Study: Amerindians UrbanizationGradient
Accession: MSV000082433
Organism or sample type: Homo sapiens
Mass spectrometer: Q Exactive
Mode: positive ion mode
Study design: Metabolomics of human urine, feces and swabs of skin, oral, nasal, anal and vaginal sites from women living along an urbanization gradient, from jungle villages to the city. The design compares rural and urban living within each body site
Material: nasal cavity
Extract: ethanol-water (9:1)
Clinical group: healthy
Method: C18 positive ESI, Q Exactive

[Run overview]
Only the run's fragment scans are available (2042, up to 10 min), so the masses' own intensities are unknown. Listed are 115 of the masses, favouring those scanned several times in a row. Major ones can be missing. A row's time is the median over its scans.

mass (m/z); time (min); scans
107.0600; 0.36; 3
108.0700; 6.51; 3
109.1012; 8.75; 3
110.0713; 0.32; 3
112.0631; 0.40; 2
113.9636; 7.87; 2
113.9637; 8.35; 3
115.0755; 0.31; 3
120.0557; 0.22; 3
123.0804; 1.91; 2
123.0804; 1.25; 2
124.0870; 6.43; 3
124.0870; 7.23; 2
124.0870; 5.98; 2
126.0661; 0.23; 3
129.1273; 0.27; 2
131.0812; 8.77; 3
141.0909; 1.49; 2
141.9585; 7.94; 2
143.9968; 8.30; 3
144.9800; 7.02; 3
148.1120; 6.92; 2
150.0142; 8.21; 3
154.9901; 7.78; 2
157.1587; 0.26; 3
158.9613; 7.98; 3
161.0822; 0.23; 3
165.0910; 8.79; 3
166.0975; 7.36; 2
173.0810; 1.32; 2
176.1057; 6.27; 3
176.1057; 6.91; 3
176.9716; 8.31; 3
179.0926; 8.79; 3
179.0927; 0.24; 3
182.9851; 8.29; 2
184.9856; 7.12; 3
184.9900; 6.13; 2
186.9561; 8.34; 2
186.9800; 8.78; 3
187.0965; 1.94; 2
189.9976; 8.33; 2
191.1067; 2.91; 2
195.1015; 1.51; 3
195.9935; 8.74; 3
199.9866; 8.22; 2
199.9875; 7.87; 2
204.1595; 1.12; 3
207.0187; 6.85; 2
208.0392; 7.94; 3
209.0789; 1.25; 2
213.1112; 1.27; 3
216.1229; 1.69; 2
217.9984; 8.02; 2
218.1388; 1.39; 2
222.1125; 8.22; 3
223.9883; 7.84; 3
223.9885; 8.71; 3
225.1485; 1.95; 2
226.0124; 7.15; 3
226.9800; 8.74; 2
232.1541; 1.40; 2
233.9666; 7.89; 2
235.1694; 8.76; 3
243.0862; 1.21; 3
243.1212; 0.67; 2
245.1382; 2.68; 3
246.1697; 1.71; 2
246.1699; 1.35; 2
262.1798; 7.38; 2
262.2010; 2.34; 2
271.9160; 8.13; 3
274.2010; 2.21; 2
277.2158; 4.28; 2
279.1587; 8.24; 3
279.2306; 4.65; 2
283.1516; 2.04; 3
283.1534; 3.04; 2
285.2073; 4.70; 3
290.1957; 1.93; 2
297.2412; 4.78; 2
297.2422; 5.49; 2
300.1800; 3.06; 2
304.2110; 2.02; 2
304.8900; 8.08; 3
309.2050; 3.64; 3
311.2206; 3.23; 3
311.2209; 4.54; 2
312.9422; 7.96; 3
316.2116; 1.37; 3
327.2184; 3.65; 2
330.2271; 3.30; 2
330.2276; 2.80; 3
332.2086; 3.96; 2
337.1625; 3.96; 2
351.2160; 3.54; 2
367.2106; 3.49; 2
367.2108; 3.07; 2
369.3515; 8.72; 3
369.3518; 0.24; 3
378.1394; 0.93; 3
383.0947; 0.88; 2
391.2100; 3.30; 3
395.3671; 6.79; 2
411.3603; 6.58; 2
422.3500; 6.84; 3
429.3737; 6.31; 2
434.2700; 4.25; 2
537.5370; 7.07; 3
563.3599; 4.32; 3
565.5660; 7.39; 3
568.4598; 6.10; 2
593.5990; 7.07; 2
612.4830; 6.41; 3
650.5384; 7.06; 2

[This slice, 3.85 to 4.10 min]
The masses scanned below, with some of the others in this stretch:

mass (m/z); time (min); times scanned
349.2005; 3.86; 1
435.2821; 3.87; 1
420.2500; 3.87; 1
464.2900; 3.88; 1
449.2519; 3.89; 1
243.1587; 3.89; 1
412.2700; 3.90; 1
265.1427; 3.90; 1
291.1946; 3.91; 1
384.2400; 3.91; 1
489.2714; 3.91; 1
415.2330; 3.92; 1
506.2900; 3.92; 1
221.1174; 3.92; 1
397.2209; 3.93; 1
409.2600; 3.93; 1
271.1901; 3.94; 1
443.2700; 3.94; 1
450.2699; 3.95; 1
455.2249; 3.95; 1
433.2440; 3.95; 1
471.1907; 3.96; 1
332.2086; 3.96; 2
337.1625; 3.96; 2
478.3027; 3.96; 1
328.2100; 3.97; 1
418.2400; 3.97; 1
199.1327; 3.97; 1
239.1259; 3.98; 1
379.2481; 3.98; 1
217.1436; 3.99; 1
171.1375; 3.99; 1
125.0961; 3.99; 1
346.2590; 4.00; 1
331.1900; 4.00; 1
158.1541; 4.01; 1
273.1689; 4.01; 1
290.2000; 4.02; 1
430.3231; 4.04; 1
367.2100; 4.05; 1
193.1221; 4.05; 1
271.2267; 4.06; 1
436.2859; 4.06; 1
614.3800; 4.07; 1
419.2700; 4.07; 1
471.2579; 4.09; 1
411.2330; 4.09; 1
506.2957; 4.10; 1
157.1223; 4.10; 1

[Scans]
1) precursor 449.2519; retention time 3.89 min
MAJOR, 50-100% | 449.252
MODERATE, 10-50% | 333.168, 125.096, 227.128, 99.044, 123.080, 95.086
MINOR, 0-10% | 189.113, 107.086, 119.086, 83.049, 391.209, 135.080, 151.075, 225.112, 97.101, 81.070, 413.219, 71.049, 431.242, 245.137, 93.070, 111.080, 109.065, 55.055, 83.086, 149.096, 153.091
Ion formula probably C25H37O7+. This scan alone may not settle the call. Confidence 0.90.
Peak formulas, by exact mass:
55.055 C4H7+
71.049 C4H7O+
81.070 C6H9+
83.049 C5H7O+
83.086 C6H11+
93.070 C7H9+
95.086 C7H11+
97.101 C7H13+
99.044 C5H7O2+
107.086 C8H11+
109.065 C7H9O+
111.080 C7H11O+
119.086 C9H11+
149.096 C10H13O+
151.075 C9H11O2+
153.091 C9H13O2+
189.113 C9H17O4+
225.112 C12H17O4+
227.128 C12H19O4+
245.137 C12H21O5+
431.242 C25H35O6+
449.252 C25H37O7+ (precursor)

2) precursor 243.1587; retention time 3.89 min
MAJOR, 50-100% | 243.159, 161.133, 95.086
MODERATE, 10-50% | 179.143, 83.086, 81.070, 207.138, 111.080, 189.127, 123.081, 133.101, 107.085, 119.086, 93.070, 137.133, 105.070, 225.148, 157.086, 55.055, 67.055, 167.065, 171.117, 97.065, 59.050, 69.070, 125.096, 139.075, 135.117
C13H23O4+; most likely C13H22O4 as [M+H]+. No structure assigned. Confidence 0.93. Likely class: Fatty Acyls.
Peak formulas, by exact mass:
55.055 C4H7+
59.050 C3H7O+
67.055 C5H7+
69.070 C5H9+
81.070 C6H9+
83.086 C6H11+
93.070 C7H9+
95.086 C7H11+
97.065 C6H9O+
105.070 C8H9+
107.085 C8H11+
111.080 C7H11O+
119.086 C9H11+
135.117 C10H15+
137.133 C10H17+
139.075 C8H11O2+
157.086 C8H13O3+
161.133 C12H17+
171.117 C13H15+
179.143 C12H19O+
189.127 C13H17O+
207.138 C13H19O2+
225.148 C13H21O3+
243.159 C13H23O4+ (precursor)

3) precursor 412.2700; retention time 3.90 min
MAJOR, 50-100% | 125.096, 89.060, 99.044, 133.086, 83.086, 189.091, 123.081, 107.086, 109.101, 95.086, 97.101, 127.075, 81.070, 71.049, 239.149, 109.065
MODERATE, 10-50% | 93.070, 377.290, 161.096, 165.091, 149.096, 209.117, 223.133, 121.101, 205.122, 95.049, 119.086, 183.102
Ion formula probably C22H38NO6+. Confidence 0.59.
Peak formulas, by exact mass:
71.049 C4H7O+
81.070 C6H9+
83.086 C6H11+
93.070 C7H9+
95.049 C6H7O+
95.086 C7H11+
97.101 C7H13+
99.044 C5H7O2+
107.086 C8H11+
109.065 C7H9O+
109.101 C8H13+
119.086 C9H11+
127.075 C7H11O2+
149.096 C10H13O+
161.096 C11H13O+
165.091 C10H13O2+
183.102 C10H15O3+
189.091 C12H13O2+
205.122 C13H17O2+
209.117 C12H17O3+
223.133 C13H19O3+
239.149 C10H23O6+

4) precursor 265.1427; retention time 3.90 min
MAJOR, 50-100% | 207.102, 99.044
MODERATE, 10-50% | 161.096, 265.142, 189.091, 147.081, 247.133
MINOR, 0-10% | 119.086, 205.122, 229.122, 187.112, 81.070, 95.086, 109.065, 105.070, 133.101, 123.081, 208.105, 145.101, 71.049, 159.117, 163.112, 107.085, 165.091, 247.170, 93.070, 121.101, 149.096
Comes out with scan 2, and the two masses fit one molecule, C13H22O4, as [M+H]+ there and [M+Na]+ here. From this scan alone: Ion formula C15H21O4+; adduct and structure open. Confidence 1.00.
Peak formulas, by exact mass:
81.070 C6H9+
95.086 C7H11+
99.044 C5H7O2+
109.065 C7H9O+
119.086 C9H11+
147.081 C10H11O+
161.096 C11H13O+
187.112 C13H15O+
189.091 C12H13O2+
205.122 C13H17O2+
207.102 C12H15O3+
229.122 C15H17O2+
247.133 C15H19O3+
265.142 C15H21O4+ (precursor)

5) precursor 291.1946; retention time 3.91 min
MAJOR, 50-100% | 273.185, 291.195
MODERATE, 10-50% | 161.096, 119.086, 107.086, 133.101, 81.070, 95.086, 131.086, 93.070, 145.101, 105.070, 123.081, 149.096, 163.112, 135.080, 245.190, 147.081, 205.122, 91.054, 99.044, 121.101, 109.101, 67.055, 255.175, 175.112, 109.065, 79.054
Ion formula C18H27O3+; adduct and structure open. Confidence 1.00.
Peak formulas, by exact mass:
67.055 C5H7+
79.054 C6H7+
81.070 C6H9+
91.054 C7H7+
93.070 C7H9+
95.086 C7H11+
99.044 C5H7O2+
105.070 C8H9+
107.086 C8H11+
109.065 C7H9O+
109.101 C8H13+
119.086 C9H11+
131.086 C10H11+
145.101 C11H13+
147.081 C10H11O+
149.096 C10H13O+
161.096 C11H13O+
163.112 C11H15O+
175.112 C12H15O+
205.122 C13H17O2+
245.190 C17H25O+
255.175 C18H23O+
273.185 C18H25O2+
291.195 C18H27O3+ (precursor)

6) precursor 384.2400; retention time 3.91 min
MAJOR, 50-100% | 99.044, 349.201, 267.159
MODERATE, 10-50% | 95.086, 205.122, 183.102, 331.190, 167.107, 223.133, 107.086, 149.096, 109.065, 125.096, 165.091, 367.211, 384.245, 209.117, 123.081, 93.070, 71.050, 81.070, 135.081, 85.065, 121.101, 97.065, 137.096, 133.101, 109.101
C20H34NO6+; most likely C20H30O6 as [M+NH4]+. No structure assigned. Confidence 0.93.
Peak formulas, by exact mass:
71.050 C4H7O+
81.070 C6H9+
85.065 C5H9O+
93.070 C7H9+
95.086 C7H11+
97.065 C6H9O+
99.044 C5H7O2+
107.086 C8H11+
109.065 C7H9O+
109.101 C8H13+
137.096 C9H13O+
149.096 C10H13O+
165.091 C10H13O2+
167.107 C10H15O2+
183.102 C10H15O3+
205.122 C13H17O2+
209.117 C12H17O3+
223.133 C13H19O3+
267.159 C15H23O4+
331.190 C20H27O4+
349.201 C20H29O5+
367.211 C20H31O6+

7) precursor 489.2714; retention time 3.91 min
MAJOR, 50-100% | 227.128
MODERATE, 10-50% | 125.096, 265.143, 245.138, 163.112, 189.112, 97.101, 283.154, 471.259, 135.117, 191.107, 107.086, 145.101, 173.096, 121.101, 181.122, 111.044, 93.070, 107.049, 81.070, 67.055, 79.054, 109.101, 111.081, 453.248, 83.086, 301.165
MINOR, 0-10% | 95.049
Ion formula C24H41O10+; adduct and structure open. Confidence 0.98.
Peak formulas, by exact mass:
67.055 C5H7+
79.054 C6H7+
81.070 C6H9+
83.086 C6H11+
93.070 C7H9+
95.049 C6H7O+
97.101 C7H13+
107.049 C7H7O+
107.086 C8H11+
109.101 C8H13+
111.044 C6H7O2+
111.081 C7H11O+
135.117 C10H15+
145.101 C11H13+
163.112 C11H15O+
173.096 C12H13O+
181.122 C11H17O2+
189.112 C9H17O4+
191.107 C12H15O2+
227.128 C12H19O4+
245.138 C12H21O5+
265.143 C15H21O4+
283.154 C15H23O5+
301.165 C15H25O6+
453.248 C24H37O8+
471.259 C24H39O9+

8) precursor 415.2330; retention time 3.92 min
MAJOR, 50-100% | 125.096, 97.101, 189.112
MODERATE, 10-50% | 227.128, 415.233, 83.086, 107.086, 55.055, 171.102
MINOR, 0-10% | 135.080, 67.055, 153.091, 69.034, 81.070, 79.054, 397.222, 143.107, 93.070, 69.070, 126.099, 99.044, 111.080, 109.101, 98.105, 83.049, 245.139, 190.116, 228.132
Ion formula C21H35O8+; adduct and structure open. Confidence 0.94.
Peak formulas, by exact mass:
55.055 C4H7+
67.055 C5H7+
69.034 C4H5O+
69.070 C5H9+
79.054 C6H7+
81.070 C6H9+
83.086 C6H11+
93.070 C7H9+
97.101 C7H13+
107.086 C8H11+
143.107 C8H15O2+
153.091 C9H13O2+
171.102 C9H15O3+
189.112 C9H17O4+
227.128 C12H19O4+
397.222 C21H33O7+
415.233 C21H35O8+ (precursor)

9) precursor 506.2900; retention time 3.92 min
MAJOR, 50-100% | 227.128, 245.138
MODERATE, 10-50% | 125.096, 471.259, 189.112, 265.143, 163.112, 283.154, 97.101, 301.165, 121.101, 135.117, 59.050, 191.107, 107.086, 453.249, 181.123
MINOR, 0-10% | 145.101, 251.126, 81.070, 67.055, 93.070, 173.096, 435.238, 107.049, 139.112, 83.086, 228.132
Small ions: 145.101 C11H13+, 135.117 C10H15+, 107.086 C8H11+, 97.101 C7H13+, 93.070 C7H9+, 83.086 C6H11+, 81.070 C6H9+, 67.055 C5H7+, 59.050 C3H7O+.

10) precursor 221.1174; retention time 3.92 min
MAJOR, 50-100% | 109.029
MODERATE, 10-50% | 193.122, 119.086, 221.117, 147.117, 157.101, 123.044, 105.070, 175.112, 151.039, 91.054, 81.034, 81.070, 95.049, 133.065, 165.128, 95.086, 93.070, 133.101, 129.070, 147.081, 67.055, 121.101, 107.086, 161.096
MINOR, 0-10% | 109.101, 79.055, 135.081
Ion formula C13H17O3+; adduct and structure open. Confidence 1.00.
Peak formulas, by exact mass:
67.055 C5H7+
79.055 C6H7+
81.034 C5H5O+
81.070 C6H9+
91.054 C7H7+
93.070 C7H9+
95.049 C6H7O+
95.086 C7H11+
105.070 C8H9+
107.086 C8H11+
109.029 C6H5O2+
109.101 C8H13+
119.086 C9H11+
123.044 C7H7O2+
129.070 C10H9+
133.065 C9H9O+
147.081 C10H11O+
147.117 C11H15+
151.039 C8H7O3+
157.101 C12H13+
161.096 C11H13O+
165.128 C11H17O+
175.112 C12H15O+
193.122 C12H17O2+
221.117 C13H17O3+ (precursor)

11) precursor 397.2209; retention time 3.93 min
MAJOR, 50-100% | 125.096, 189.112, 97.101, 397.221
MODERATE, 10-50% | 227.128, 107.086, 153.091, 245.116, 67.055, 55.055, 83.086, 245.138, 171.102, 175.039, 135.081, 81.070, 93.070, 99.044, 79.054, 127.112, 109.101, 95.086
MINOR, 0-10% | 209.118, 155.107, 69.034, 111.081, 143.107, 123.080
Ion formula probably C19H34NaO7+. Another ion of the same compound would help confirm this. Confidence 0.62.
Peak formulas, by exact mass:
55.055 C4H7+
67.055 C5H7+
69.034 C4H5O+
79.054 C6H7+
81.070 C6H9+
83.086 C6H11+
93.070 C7H9+
95.086 C7H11+
97.101 C7H13+
99.044 C5H7O2+
107.086 C8H11+
109.101 C8H13+
111.081 C7H11O+
127.112 C8H15O+
143.107 C8H15O2+
153.091 C9H13O2+
155.107 C9H15O2+
171.102 C9H15O3+
175.039 C10H7O3+
189.112 C9H17O4+
209.118 C12H17O3+
227.128 C12H19O4+
245.138 C12H21O5+
397.221 C19H34NaO7+ (precursor)

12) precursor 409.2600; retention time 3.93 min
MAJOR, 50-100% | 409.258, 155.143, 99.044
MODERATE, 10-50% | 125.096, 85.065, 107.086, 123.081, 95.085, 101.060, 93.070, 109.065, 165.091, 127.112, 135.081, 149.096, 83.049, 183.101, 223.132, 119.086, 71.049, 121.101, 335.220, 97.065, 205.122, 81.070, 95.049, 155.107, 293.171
Tentative formulas, best first: C23H37O6+ 0.55; C24H33N4O2+ 0.35. If right, neutral C23H36O6, [M+H]+. Under C23H37O6+: fragment formulas: 335.220 C20H31O4+, 223.132 C13H19O3+, 205.122 C13H17O2+, 183.101 C10H15O3+, 165.091 C10H13O2+, 155.143 C10H19O+, 155.107 C9H15O2+, 149.096 C10H13O+, 127.112 C8H15O+, 119.086 C9H11+, 109.065 C7H9O+, 107.086 C8H11+, 101.060 C5H9O2+, 99.044 C5H7O2+, 97.065 C6H9O+, 95.085 C7H11+, 95.049 C6H7O+, 93.070 C7H9+, 85.065 C5H9O+, 83.049 C5H7O+, 81.070 C6H9+, 71.049 C4H7O+.

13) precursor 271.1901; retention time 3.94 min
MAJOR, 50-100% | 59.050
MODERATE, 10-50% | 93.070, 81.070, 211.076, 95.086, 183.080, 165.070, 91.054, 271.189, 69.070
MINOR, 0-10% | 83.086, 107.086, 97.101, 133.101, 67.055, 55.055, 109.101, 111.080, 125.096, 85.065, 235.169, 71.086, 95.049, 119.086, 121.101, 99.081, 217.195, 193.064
Ion formula C15H27O4+; adduct and structure open. Confidence 0.99.
Peak formulas, by exact mass:
55.055 C4H7+
59.050 C3H7O+
67.055 C5H7+
69.070 C5H9+
71.086 C5H11+
81.070 C6H9+
83.086 C6H11+
85.065 C5H9O+
91.054 C7H7+
93.070 C7H9+
95.049 C6H7O+
95.086 C7H11+
97.101 C7H13+
99.081 C6H11O+
107.086 C8H11+
109.101 C8H13+
111.080 C7H11O+
119.086 C9H11+
235.169 C15H23O2+
271.189 C15H27O4+ (precursor)

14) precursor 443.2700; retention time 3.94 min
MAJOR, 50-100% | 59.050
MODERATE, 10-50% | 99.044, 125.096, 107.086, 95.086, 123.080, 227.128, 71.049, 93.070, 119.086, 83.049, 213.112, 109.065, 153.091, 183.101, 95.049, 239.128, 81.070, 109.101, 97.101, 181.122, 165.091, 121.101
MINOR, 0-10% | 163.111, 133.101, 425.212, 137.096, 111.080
Small ions: 119.086 C9H11+, 109.101 C8H13+, 107.086 C8H11+, 97.101 C7H13+, 95.086 C7H11+, 93.070 C7H9+, 81.070 C6H9+, 71.049 C4H7O+, 59.050 C3H7O+.

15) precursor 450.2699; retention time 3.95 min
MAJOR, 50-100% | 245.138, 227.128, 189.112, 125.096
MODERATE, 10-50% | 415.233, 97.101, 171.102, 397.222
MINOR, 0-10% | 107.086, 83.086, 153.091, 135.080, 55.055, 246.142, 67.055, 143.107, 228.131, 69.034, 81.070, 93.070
Ion formula probably C21H40NO9+.
Peak formulas, by exact mass:
55.055 C4H7+
83.086 C6H11+
97.101 C7H13+
107.086 C8H11+
153.091 C9H13O2+
171.102 C9H15O3+
189.112 C9H17O4+
227.128 C12H19O4+
245.138 C12H21O5+
397.222 C21H33O7+
415.233 C21H35O8+

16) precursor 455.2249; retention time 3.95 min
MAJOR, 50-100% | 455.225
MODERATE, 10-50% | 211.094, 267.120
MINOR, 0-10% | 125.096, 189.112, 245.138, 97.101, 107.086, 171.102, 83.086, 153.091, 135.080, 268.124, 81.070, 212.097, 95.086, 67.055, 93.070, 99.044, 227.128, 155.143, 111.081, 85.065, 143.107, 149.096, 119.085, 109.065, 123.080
Ion formula probably C21H36NaO9+.
Peak formulas, by exact mass:
83.086 C6H11+
97.101 C7H13+
107.086 C8H11+
153.091 C9H13O2+
171.102 C9H15O3+
189.112 C9H17O4+
211.094 C9H16NaO4+
245.138 C12H21O5+
267.120 C12H20NaO5+
455.225 C21H36NaO9+ (precursor)

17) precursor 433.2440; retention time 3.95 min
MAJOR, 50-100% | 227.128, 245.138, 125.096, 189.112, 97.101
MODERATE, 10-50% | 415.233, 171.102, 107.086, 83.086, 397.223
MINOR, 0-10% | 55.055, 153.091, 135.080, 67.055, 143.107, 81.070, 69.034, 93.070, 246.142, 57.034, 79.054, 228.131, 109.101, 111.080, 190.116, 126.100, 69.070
Ion formula probably C21H37O9+.
Peak formulas, by exact mass:
55.055 C4H7+
57.034 C3H5O+
67.055 C5H7+
69.034 C4H5O+
79.054 C6H7+
81.070 C6H9+
83.086 C6H11+
93.070 C7H9+
97.101 C7H13+
107.086 C8H11+
143.107 C8H15O2+
153.091 C9H13O2+
171.102 C9H15O3+
189.112 C9H17O4+
227.128 C12H19O4+
245.138 C12H21O5+
397.223 C21H33O7+
415.233 C21H35O8+

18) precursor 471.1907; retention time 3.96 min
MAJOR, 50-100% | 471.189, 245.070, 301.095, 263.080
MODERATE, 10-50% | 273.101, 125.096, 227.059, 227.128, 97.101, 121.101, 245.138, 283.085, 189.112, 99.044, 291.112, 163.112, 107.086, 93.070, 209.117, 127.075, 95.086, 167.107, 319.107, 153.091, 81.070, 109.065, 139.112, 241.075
Small ions: 107.086 C8H11+, 97.101 C7H13+, 95.086 C7H11+, 93.070 C7H9+, 81.070 C6H9+.

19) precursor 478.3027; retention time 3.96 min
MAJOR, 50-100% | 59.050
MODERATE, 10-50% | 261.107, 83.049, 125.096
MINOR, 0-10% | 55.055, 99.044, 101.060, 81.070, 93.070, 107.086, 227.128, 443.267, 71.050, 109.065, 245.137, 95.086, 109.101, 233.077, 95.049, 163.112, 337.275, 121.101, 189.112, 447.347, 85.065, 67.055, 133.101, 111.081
C23H44NO9+; most likely C23H40O9 as [M+NH4]+. No structure assigned. Confidence 0.86.
Peak formulas, by exact mass:
55.055 C4H7+
59.050 C3H7O+
71.050 C4H7O+
81.070 C6H9+
83.049 C5H7O+
93.070 C7H9+
95.049 C6H7O+
95.086 C7H11+
99.044 C5H7O2+
101.060 C5H9O2+
107.086 C8H11+
109.065 C7H9O+
109.101 C8H13+
163.112 C11H15O+
189.112 C9H17O4+
227.128 C12H19O4+
337.275 C21H37O3+

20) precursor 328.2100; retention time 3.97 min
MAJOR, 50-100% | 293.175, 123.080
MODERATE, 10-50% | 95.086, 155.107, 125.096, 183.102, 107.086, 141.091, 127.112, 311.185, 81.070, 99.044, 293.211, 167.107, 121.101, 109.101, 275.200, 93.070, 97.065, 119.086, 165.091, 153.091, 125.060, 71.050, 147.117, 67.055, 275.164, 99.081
Ion formula probably C17H30NO5+. Another ion of the same compound would help confirm this. Confidence 0.53.
Peak formulas, by exact mass:
67.055 C5H7+
71.050 C4H7O+
81.070 C6H9+
93.070 C7H9+
95.086 C7H11+
97.065 C6H9O+
99.044 C5H7O2+
99.081 C6H11O+
107.086 C8H11+
109.101 C8H13+
119.086 C9H11+
125.060 C7H9O2+
127.112 C8H15O+
141.091 C8H13O2+
147.117 C11H15+
153.091 C9H13O2+
155.107 C9H15O2+
165.091 C10H13O2+
167.107 C10H15O2+
183.102 C10H15O3+
275.164 C17H23O3+
293.175 C17H25O4+
311.185 C17H27O5+

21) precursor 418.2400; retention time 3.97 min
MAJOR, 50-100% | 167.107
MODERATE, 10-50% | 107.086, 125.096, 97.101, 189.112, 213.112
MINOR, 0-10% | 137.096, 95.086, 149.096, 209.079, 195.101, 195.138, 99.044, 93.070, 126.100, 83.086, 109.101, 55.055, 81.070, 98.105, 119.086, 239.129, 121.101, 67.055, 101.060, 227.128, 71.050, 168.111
Small ions: 109.101 C8H13+, 107.086 C8H11+, 97.101 C7H13+, 95.086 C7H11+, 93.070 C7H9+, 83.086 C6H11+, 55.055 C4H7+. Tentative formulas, best first: C18H37NNaO8+ 0.09.

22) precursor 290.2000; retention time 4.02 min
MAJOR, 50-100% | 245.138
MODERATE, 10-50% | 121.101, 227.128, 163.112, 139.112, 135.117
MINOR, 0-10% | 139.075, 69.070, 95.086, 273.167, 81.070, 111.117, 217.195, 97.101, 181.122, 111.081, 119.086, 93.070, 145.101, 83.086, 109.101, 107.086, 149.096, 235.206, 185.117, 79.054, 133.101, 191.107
Small ions: 111.117 C8H15+, 109.101 C8H13+, 97.101 C7H13+, 95.086 C7H11+, 83.086 C6H11+, 81.070 C6H9+, 69.070 C5H9+.

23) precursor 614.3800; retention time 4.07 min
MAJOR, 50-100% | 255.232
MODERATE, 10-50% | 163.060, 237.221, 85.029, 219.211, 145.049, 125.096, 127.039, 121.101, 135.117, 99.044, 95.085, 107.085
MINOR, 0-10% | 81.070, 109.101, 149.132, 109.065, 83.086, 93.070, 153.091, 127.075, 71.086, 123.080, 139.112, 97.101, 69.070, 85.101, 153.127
Ion formula probably C32H54NO10+. The selected precursor is its M+2 isotope peak. Confidence 0.62.

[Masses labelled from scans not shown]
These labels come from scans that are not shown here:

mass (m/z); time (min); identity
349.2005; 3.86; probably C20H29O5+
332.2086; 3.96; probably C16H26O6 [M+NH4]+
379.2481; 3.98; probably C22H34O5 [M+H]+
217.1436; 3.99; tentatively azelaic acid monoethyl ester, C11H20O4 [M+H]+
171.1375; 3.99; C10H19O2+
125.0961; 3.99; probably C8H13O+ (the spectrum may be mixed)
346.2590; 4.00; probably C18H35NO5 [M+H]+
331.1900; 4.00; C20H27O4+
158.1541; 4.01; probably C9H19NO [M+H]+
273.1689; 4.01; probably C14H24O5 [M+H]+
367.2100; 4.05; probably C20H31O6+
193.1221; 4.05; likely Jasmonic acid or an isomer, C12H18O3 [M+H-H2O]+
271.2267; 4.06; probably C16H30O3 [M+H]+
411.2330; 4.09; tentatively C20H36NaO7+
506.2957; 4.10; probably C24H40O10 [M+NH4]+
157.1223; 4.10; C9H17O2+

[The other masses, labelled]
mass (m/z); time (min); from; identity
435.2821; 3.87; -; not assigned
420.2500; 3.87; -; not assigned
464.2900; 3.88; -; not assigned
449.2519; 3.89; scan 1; tentatively C25H37O7+
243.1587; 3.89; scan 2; probably C13H22O4 [M+H]+
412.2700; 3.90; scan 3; tentatively C22H38NO6+
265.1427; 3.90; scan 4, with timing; C15H21O4+, though it may just be [M+Na]+ of the molecule that gives 243.1587 (C13H22O4)
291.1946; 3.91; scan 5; C18H27O3+
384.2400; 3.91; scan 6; probably C20H30O6 [M+NH4]+
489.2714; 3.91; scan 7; C24H41O10+
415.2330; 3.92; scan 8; C21H35O8+
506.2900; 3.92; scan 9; not assigned
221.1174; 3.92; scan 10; C13H17O3+
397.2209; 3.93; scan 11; tentatively C19H34NaO7+
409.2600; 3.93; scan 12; not assigned
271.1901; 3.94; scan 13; C15H27O4+
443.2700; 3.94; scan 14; not assigned
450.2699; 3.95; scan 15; tentatively C21H40NO9+
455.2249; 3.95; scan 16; tentatively C21H36NaO9+
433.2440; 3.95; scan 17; tentatively C21H37O9+
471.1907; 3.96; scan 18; not assigned
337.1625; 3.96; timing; probably [M+Na]+ of the molecule that gives 332.2086 (C16H26O6)
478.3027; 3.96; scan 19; probably C23H40O9 [M+NH4]+
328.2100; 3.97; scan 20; tentatively C17H30NO5+
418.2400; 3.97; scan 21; not assigned
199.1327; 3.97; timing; probably [M+H-H2O]+ of the molecule that gives 217.1436 (tentatively azelaic acid monoethyl ester)
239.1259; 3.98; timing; probably [M+Na]+ of the molecule that gives 217.1436 (tentatively azelaic acid monoethyl ester)
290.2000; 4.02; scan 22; not assigned
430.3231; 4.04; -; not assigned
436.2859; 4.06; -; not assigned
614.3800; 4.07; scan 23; perhaps an isotope peak of C32H54NO10+
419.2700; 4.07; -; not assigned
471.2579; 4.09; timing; probably [M+H-H2O]+ of the molecule that gives 506.2957 (C24H40O10)

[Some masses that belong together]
- At 3.96 min, 2 masses probably come from one molecule, C16H26O6: 332.2086 [M+NH4]+ and 337.1625 [M+Na]+.
- At 3.99 min, 3 masses probably come from one molecule, tentatively azelaic acid monoethyl ester (C11H20O4): 217.1436 [M+H]+, 239.1259 [M+Na]+ and 199.1327 [M+H-H2O]+.
- At 4.10 min, 2 masses probably come from one molecule, C24H40O10: 506.2957 [M+NH4]+ and 471.2579 [M+H-H2O]+.